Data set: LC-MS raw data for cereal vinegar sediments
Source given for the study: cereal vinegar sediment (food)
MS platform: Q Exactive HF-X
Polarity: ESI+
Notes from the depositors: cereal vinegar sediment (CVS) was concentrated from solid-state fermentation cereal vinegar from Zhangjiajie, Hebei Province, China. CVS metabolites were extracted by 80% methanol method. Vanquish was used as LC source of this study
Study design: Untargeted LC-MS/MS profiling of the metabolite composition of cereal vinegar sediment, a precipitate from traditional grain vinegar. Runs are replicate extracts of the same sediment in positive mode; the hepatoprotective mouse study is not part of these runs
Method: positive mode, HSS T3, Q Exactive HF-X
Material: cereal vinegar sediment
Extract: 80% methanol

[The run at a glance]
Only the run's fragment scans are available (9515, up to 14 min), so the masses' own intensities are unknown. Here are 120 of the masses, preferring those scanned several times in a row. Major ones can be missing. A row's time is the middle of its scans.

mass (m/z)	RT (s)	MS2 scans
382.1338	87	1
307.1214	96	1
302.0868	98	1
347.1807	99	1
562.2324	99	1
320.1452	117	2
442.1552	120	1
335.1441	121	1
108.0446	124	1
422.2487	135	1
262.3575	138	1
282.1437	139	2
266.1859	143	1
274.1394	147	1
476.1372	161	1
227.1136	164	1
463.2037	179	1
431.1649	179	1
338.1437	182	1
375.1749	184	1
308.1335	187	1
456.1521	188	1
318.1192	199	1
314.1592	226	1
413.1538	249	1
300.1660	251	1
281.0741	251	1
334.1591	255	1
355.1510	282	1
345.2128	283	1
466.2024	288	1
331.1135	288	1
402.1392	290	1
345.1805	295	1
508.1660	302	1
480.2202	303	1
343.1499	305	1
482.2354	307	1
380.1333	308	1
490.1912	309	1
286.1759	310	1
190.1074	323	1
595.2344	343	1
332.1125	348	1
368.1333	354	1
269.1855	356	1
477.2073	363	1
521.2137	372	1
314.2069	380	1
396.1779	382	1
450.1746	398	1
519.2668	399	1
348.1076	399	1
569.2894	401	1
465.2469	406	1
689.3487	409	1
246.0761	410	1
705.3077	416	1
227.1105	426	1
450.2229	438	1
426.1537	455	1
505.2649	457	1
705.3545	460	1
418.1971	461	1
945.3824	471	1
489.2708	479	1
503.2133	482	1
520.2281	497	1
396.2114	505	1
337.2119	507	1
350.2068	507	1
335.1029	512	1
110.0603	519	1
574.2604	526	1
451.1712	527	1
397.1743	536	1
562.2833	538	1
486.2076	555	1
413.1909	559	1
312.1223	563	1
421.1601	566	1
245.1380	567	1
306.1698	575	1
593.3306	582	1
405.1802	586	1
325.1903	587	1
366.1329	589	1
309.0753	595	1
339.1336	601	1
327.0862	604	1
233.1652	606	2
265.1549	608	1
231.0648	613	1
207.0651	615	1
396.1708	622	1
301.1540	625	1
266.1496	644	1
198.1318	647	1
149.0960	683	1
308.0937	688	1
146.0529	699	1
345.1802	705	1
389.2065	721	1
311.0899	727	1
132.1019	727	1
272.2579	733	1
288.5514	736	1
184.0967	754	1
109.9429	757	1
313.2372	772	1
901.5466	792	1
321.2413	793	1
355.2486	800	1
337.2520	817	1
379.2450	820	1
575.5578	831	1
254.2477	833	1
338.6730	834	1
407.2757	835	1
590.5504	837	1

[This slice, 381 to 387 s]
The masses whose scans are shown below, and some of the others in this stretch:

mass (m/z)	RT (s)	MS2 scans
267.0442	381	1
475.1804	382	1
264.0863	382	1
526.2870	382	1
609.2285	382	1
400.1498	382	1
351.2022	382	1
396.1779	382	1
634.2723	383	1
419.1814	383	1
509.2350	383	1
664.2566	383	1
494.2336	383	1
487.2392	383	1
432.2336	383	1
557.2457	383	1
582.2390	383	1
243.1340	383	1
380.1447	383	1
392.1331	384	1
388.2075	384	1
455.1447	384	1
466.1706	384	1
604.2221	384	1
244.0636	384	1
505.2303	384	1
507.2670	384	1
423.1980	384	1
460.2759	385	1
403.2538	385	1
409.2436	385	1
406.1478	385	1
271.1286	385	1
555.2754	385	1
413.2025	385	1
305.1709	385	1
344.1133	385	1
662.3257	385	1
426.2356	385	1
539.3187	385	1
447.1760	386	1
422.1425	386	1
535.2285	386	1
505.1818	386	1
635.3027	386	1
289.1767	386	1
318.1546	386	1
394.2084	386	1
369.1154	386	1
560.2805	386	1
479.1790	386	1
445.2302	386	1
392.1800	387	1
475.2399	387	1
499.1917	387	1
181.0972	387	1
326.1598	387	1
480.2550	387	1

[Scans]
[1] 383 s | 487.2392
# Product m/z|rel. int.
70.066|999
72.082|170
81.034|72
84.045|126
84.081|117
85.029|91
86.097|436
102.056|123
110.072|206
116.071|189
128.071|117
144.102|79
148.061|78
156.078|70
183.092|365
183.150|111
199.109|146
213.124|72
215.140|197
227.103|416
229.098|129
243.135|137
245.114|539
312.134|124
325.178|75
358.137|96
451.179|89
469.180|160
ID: Tentative composition C21H35N4O9+. Estimated probability 0.59.
Peak formulas, by exact mass: 70.066 = C4H8N+ | 72.082 = C4H10N+ | 81.034 = C5H5O+ | 84.045 = C4H6NO+ | 84.081 = C5H10N+ | 85.029 = C4H5O2+ | 86.097 = C5H12N+ | 102.056 = C4H8NO2+ | 110.072 = C5H8N3+ | 116.071 = C5H10NO2+ | 128.071 = C6H10NO2+ | 144.102 = C7H14NO2+ | 148.061 = C5H10NO4+ | 156.078 = C6H10N3O2+ | 183.092 = C12H11N2+ | 183.150 = C10H19N2O+ | 199.109 = C9H15N2O3+ | 213.124 = C10H17N2O3+ | 215.140 = C10H19N2O3+ | 227.103 = C10H15N2O4+ | 229.098 = C13H13N2O2+ | 243.135 = C11H19N2O4+ | 245.114 = C10H17N2O5+ | 312.134 = C14H20N2O6+• | 325.178 = C16H25N2O5+

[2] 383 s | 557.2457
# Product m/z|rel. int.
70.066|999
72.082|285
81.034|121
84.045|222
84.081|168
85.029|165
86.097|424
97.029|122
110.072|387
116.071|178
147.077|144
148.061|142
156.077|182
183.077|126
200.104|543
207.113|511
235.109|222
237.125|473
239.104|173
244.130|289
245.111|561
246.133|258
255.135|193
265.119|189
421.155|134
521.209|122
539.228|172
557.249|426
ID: Fragments with one fitting formula: 156.077 C6H10N3O2+, 147.077 C5H11N2O3+, 116.071 C5H10NO2+, 110.072 C5H8N3+, 97.029 C5H5O2+, 86.097 C5H12N+, 85.029 C4H5O2+, 84.081 C5H10N+, 84.045 C4H6NO+, 81.034 C5H5O+, 72.082 C4H10N+, 70.066 C4H8N+. Candidate ion formulas, none certain: C25H41N4O6S2+ 0.09.

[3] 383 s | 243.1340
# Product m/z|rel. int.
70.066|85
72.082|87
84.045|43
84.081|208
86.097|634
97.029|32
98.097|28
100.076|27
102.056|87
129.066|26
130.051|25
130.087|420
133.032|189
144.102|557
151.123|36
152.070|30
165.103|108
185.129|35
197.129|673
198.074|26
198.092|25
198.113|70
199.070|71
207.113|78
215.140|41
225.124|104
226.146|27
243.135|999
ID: Ion formula C11H19N2O4+; adduct and structure open. Estimated probability 0.99.
Peak formulas, by exact mass: 70.066 = C4H8N+ | 72.082 = C4H10N+ | 84.045 = C4H6NO+ | 84.081 = C5H10N+ | 86.097 = C5H12N+ | 97.029 = C5H5O2+ | 98.097 = C6H12N+ | 100.076 = C5H10NO+ | 102.056 = C4H8NO2+ | 130.087 = C6H12NO2+ | 144.102 = C7H14NO2+ | 151.123 = C9H15N2+ | 165.103 = C9H13N2O+ | 185.129 = C9H17N2O2+ | 197.129 = C10H17N2O2+ | 198.113 = C10H16NO3+ | 207.113 = C11H15N2O2+ | 215.140 = C10H19N2O3+ | 225.124 = C11H17N2O3+ | 243.135 = precursor

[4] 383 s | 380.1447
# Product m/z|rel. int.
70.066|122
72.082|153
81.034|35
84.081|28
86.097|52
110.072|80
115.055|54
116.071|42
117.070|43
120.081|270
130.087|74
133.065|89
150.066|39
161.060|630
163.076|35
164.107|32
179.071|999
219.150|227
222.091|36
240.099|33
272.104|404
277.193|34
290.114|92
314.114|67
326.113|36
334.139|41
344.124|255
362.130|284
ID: Tentative composition C17H22N3O7+. Estimated probability 0.51.
Peak formulas, by exact mass: 70.066 = C4H8N+ | 72.082 = C4H10N+ | 86.097 = C5H12N+ | 110.072 = C5H8N3+ | 115.055 = C9H7+ | 116.071 = C5H10NO2+ | 117.070 = C9H9+ | 120.081 = C8H10N+ | 130.087 = C6H12NO2+ | 133.065 = C9H9O+ | 161.060 = C10H9O2+ | 179.071 = C10H11O3+ | 219.150 = C13H19N2O+ | 272.104 = C14H14N3O3+ | 290.114 = C14H16N3O4+ | 314.114 = C16H16N3O4+

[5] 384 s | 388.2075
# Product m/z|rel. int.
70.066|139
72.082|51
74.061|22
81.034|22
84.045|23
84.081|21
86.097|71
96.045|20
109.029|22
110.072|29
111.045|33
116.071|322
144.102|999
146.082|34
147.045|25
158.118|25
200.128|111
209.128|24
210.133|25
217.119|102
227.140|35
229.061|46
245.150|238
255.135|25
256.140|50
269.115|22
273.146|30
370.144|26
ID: C17H30N3O7+; most likely C17H29N3O7 as [M+H]+. No structure assigned. Estimated probability 0.94.
Peak formulas, by exact mass: 70.066 = C4H8N+ | 72.082 = C4H10N+ | 86.097 = C5H12N+ | 116.071 = C5H10NO2+ | 144.102 = C7H14NO2+ | 200.128 = C10H18NO3+ | 217.119 = C9H17N2O4+ | 245.150 = C11H21N2O4+ | 256.140 = C9H22NO7+

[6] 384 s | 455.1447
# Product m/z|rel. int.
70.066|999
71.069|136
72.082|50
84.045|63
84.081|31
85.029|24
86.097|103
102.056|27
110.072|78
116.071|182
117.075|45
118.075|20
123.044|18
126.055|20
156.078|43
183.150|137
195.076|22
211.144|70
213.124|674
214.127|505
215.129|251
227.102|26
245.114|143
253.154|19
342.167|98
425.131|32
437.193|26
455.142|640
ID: Fragments with one fitting formula: 116.071 C5H10NO2+, 110.072 C5H8N3+, 86.097 C5H12N+, 84.045 C4H6NO+, 72.082 C4H10N+, 70.066 C4H8N+.

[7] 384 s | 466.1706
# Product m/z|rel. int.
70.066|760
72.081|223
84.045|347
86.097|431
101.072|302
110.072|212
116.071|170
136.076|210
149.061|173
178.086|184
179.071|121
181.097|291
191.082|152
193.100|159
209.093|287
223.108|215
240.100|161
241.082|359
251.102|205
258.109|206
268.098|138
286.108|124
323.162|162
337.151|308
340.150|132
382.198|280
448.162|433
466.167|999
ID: Losses from the precursor: H2O to 448.162, C6H12O6 to 286.108. Candidate ion formulas, none certain: C19H30N3NaO7P+ 0.70. The first would be C19H30N3O7P as [M+Na]+. Assuming C19H30N3NaO7P+: peaks explained: 448.162 C19H28N3NaO6P+, 251.102 C8H21NaO5P+, 223.108 C11H15N2O3+, 209.093 C10H13N2O3+, 181.097 C9H13N2O2+, 178.086 C10H12NO2+, 149.061 C9H9O2+, 136.076 C8H10NO+, 116.071 C5H10NO2+, 110.072 C5H8N3+, 101.072 C4H9N2O+, 86.097 C5H12N+, 84.045 C4H6NO+, 72.081 C4H10N+, 70.066 C4H8N+.

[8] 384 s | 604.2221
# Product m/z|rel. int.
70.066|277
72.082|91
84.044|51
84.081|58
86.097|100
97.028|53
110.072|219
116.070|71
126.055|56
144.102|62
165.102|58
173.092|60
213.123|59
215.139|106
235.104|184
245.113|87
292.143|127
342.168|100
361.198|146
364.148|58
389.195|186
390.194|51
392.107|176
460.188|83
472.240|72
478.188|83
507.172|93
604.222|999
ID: Fragments with one fitting formula: 110.072 C5H8N3+, 84.081 C5H10N+, 84.044 C4H6NO+, 72.082 C4H10N+, 70.066 C4H8N+.

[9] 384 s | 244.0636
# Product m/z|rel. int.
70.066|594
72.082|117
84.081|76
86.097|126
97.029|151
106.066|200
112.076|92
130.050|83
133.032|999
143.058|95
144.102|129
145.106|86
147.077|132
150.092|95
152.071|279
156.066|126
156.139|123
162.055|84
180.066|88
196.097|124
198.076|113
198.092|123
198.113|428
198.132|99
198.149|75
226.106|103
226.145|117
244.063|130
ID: Fragments with one fitting formula: 156.066 C7H10NO3+, 152.071 C8H10NO2+, 150.092 C9H12NO+, 130.050 C5H8NO3+, 112.076 C6H10NO+, 106.066 C7H8N+, 97.029 C5H5O2+, 86.097 C5H12N+, 84.081 C5H10N+, 72.082 C4H10N+, 70.066 C4H8N+.

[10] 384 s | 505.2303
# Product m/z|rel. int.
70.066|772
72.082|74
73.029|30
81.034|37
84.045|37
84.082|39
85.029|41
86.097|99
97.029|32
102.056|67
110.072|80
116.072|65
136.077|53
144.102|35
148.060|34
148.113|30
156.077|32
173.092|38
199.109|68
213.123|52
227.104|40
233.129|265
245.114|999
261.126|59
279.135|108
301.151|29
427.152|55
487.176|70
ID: C24H33N4O8+; most likely C24H32N4O8 as [M+H]+. No structure assigned. Estimated probability 0.99.
Peak formulas, by exact mass: 70.066 = C4H8N+ | 72.082 = C4H10N+ | 85.029 = C4H5O2+ | 86.097 = C5H12N+ | 102.056 = C4H8NO2+ | 110.072 = C5H8N3+ | 116.072 = C5H10NO2+ | 136.077 = C8H10NO+ | 199.109 = C9H15N2O3+ | 227.104 = C10H15N2O4+ | 233.129 = C13H17N2O2+ | 245.114 = C10H17N2O5+ | 279.135 = C14H19N2O4+ | 427.152 = C22H23N2O7+
Structure candidates for C24H32N4O8 [M+H]+, most likely first: O=C(O)CCC(NC(=O)C1CCCN1C(=O)C(Cc1ccc(O)cc1)NC(=O)C1CCCN1)C(=O)O (in silico): 16% | none of these: 84%

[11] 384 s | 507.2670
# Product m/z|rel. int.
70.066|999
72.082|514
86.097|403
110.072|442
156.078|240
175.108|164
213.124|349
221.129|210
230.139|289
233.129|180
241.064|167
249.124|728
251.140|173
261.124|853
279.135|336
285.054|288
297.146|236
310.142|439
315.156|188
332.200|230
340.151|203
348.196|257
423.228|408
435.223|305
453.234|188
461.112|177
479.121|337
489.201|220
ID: Fragments with one fitting formula: 156.078 C6H10N3O2+, 110.072 C5H8N3+, 86.097 C5H12N+, 72.082 C4H10N+, 70.066 C4H8N+.

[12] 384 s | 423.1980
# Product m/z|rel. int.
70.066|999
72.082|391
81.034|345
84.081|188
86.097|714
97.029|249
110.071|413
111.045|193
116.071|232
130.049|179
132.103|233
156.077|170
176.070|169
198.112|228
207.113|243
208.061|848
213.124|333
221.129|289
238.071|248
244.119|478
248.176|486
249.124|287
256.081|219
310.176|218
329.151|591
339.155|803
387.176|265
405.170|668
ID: Tentative composition C17H31N2O10+. The call may need more than this one scan. Estimated probability 0.57.
Peak formulas, by exact mass: 70.066 = C4H8N+ | 72.082 = C4H10N+ | 81.034 = C5H5O+ | 84.081 = C5H10N+ | 86.097 = C5H12N+ | 97.029 = C5H5O2+ | 111.045 = C6H7O2+ | 116.071 = C5H10NO2+ | 130.049 = C5H8NO3+ | 132.103 = C6H14NO2+ | 208.061 = C10H10NO4+ | 213.124 = C10H17N2O3+ | 221.129 = C12H17N2O2+ | 244.119 = C11H18NO5+

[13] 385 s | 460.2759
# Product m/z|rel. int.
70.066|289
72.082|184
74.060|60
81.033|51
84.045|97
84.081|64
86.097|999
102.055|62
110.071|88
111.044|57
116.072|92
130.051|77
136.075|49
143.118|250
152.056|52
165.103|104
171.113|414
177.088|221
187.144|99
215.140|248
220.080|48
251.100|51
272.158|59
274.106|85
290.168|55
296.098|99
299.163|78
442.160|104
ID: Fragments with one fitting formula: 171.113 C8H15N2O2+, 165.103 C9H13N2O+, 143.118 C7H15N2O+, 130.051 C5H8NO3+, 116.072 C5H10NO2+, 86.097 C5H12N+, 84.081 C5H10N+, 84.045 C4H6NO+, 74.060 C3H8NO+, 72.082 C4H10N+, 70.066 C4H8N+. Candidate ion formulas, none certain: C20H38N5O7+ 0.14.

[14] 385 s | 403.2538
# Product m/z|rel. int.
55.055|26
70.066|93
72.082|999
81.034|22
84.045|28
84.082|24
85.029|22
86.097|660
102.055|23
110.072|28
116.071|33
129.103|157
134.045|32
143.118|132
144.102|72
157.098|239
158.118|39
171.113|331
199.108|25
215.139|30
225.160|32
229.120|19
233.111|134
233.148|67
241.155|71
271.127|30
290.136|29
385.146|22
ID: C18H35N4O6+; most likely C18H34N4O6 as [M+H]+. No structure assigned. Estimated probability 0.82.
Peak formulas, by exact mass: 70.066 = C4H8N+ | 72.082 = C4H10N+ | 86.097 = C5H12N+ | 129.103 = C6H13N2O+ | 143.118 = C7H15N2O+ | 144.102 = C7H14NO2+ | 157.098 = C7H13N2O2+ | 171.113 = C8H15N2O2+ | 241.155 = C12H21N2O3+

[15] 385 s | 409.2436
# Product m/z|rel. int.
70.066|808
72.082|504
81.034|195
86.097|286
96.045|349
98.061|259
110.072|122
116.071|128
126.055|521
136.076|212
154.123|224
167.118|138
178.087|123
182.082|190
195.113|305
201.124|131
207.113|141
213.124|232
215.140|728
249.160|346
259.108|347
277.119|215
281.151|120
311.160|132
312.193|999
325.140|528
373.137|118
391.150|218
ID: C20H33N4O5+; most likely C20H32N4O5 as [M+H]+. No structure assigned. Estimated probability 1.00. Likely class: Polypeptides.
Peak formulas, by exact mass: 70.066 = C4H8N+ | 72.082 = C4H10N+ | 81.034 = C5H5O+ | 86.097 = C5H12N+ | 96.045 = C5H6NO+ | 98.061 = C5H8NO+ | 110.072 = C5H8N3+ | 116.071 = C5H10NO2+ | 126.055 = C6H8NO2+ | 136.076 = C8H10NO+ | 154.123 = C9H16NO+ | 167.118 = C9H15N2O+ | 178.087 = C10H12NO2+ | 182.082 = C9H12NO3+ | 195.113 = C10H15N2O2+ | 201.124 = C9H17N2O3+ | 213.124 = C10H17N2O3+ | 215.140 = C10H19N2O3+ | 249.160 = C14H21N2O2+ | 277.119 = C14H17N2O4+ | 281.151 = C14H21N2O4+ | 312.193 = C15H26N3O4+

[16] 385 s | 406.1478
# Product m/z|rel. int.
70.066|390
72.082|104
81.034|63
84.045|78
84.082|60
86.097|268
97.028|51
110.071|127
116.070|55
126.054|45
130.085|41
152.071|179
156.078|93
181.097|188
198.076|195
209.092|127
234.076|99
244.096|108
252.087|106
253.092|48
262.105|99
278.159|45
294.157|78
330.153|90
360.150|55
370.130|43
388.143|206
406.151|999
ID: Losses from the precursor: C6H10O5 to 244.096. Fragments with one fitting formula: 156.078 C6H10N3O2+, 152.071 C8H10NO2+, 86.097 C5H12N+, 84.082 C5H10N+, 84.045 C4H6NO+, 81.034 C5H5O+, 72.082 C4H10N+, 70.066 C4H8N+.

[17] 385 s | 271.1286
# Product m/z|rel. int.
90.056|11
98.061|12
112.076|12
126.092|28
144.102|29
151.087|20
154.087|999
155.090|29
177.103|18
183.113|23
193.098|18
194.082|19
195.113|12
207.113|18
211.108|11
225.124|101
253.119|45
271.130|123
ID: C12H19N2O5+; most likely C12H18N2O5 as [M+H]+. No structure assigned. Estimated probability 0.86.
Peak formulas, by exact mass: 154.087 = C8H12NO2+ | 225.124 = C11H17N2O3+ | 253.119 = C12H17N2O4+ | 271.130 = precursor

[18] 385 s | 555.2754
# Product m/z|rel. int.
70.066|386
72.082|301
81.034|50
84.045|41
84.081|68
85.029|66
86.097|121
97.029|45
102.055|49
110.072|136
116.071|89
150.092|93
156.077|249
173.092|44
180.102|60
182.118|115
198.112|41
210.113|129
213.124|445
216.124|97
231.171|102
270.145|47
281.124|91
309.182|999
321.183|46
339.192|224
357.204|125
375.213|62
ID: Losses from the precursor: C12H20O10 to 231.171. Fragments with one fitting formula: 156.077 C6H10N3O2+, 150.092 C9H12NO+, 116.071 C5H10NO2+, 110.072 C5H8N3+, 86.097 C5H12N+, 85.029 C4H5O2+, 84.081 C5H10N+, 81.034 C5H5O+, 72.082 C4H10N+, 70.066 C4H8N+.

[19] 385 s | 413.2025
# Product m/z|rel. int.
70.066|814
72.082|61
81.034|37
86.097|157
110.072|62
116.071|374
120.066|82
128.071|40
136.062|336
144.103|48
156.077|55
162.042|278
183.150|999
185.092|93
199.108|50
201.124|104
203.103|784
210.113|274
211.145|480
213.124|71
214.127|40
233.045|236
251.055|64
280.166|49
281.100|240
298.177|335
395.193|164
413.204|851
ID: C18H29N4O7+; most likely C18H28N4O7 as [M+H]+. No structure assigned. Estimated probability 0.78.
Peak formulas, by exact mass: 70.066 = C4H8N+ | 72.082 = C4H10N+ | 86.097 = C5H12N+ | 110.072 = C5H8N3+ | 116.071 = C5H10NO2+ | 120.066 = C4H10NO3+ | 144.103 = C7H14NO2+ | 156.077 = C6H10N3O2+ | 183.150 = C10H19N2O+ | 185.092 = C8H13N2O3+ | 199.108 = C9H15N2O3+ | 201.124 = C9H17N2O3+ | 203.103 = C8H15N2O4+ | 210.113 = C11H16NO3+ | 211.145 = C11H19N2O2+ | 213.124 = C10H17N2O3+ | 280.166 = C14H22N3O3+ | 298.177 = C14H24N3O4+ | 395.193 = C18H27N4O6+ | 413.204 = precursor

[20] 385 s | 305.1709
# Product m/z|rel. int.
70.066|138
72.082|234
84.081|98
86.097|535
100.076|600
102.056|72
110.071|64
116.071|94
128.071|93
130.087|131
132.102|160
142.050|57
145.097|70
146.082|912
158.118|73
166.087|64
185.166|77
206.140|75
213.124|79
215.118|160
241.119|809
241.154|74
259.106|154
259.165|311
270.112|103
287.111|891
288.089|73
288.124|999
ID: C13H25N2O6+; most likely C13H24N2O6 as [M+H]+. No structure assigned. Estimated probability 0.99.
Peak formulas, by exact mass: 70.066 = C4H8N+ | 72.082 = C4H10N+ | 84.081 = C5H10N+ | 86.097 = C5H12N+ | 100.076 = C5H10NO+ | 102.056 = C4H8NO2+ | 116.071 = C5H10NO2+ | 128.071 = C6H10NO2+ | 130.087 = C6H12NO2+ | 132.102 = C6H14NO2+ | 142.050 = C6H8NO3+ | 145.097 = C6H13N2O2+ | 146.082 = C6H12NO3+ | 158.118 = C8H16NO2+ | 166.087 = C9H12NO2+ | 185.166 = C10H21N2O+ | 206.140 = C9H20NO4+ | 213.124 = C10H17N2O3+ | 215.118 = C13H15N2O+ | 241.119 = C11H17N2O4+ | 259.106 = C11H17NO6+•

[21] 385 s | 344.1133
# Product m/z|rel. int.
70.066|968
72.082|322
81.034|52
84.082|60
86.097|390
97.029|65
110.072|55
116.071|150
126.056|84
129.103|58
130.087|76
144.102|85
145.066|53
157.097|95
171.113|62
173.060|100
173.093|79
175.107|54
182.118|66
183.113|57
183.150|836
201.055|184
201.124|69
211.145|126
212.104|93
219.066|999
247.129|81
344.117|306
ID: Tentative composition C18H18NO6+. Estimated probability 0.53.
Peak formulas, by exact mass: 70.066 = C4H8N+ | 72.082 = C4H10N+ | 81.034 = C5H5O+ | 84.082 = C5H10N+ | 97.029 = C5H5O2+ | 116.071 = C5H10NO2+ | 126.056 = C6H8NO2+ | 130.087 = C6H12NO2+ | 145.066 = C10H9O+ | 173.060 = C11H9O2+ | 201.055 = C12H9O3+ | 219.066 = C12H11O4+ | 344.117 = precursor

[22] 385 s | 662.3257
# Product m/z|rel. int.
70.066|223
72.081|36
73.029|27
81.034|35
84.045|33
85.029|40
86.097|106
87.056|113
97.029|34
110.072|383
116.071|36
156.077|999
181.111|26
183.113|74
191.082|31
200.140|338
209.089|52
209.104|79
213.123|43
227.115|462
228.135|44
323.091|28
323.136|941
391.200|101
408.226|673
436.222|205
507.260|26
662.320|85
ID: Fragments with one fitting formula: 156.077 C6H10N3O2+, 110.072 C5H8N3+, 87.056 C3H7N2O+, 86.097 C5H12N+, 70.066 C4H8N+.

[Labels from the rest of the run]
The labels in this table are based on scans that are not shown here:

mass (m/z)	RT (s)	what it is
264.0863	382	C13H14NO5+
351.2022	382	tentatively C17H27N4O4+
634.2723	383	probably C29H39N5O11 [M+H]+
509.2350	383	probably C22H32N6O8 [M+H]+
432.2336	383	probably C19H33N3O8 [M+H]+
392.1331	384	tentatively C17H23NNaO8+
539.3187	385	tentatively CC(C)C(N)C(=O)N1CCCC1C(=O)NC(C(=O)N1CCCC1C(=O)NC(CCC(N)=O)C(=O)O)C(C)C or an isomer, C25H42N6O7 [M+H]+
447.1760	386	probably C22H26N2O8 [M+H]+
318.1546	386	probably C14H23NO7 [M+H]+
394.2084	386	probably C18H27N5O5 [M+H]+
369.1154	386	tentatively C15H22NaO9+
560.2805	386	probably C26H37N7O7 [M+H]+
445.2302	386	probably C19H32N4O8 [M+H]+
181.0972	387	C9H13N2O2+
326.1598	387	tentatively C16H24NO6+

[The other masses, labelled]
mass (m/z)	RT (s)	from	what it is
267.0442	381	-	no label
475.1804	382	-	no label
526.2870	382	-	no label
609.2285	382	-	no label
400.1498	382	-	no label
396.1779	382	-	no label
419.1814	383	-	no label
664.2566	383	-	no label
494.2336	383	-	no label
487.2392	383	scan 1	tentatively C21H35N4O9+
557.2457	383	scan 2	no label
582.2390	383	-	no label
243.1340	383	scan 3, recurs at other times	C11H19N2O4+ (perhaps background, or a peak's tail)
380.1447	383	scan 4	tentatively C17H22N3O7+
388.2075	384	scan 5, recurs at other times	probably C17H29N3O7 [M+H]+ (perhaps background, or a peak's tail)
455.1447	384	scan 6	no label
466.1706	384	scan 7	no label
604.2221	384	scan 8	no label
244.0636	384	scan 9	no label
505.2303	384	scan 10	probably C24H32N4O8 [M+H]+
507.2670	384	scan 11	no label
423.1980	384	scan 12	tentatively C17H31N2O10+
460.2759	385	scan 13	no label
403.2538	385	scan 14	probably C18H34N4O6 [M+H]+
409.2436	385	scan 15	probably C20H32N4O5 [M+H]+
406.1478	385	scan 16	no label
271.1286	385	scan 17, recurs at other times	probably C12H18N2O5 [M+H]+ (perhaps background, or a peak's tail)
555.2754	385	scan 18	no label
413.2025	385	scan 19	probably C18H28N4O7 [M+H]+
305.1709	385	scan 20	probably C13H24N2O6 [M+H]+
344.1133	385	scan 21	tentatively C18H18NO6+
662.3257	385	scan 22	no label
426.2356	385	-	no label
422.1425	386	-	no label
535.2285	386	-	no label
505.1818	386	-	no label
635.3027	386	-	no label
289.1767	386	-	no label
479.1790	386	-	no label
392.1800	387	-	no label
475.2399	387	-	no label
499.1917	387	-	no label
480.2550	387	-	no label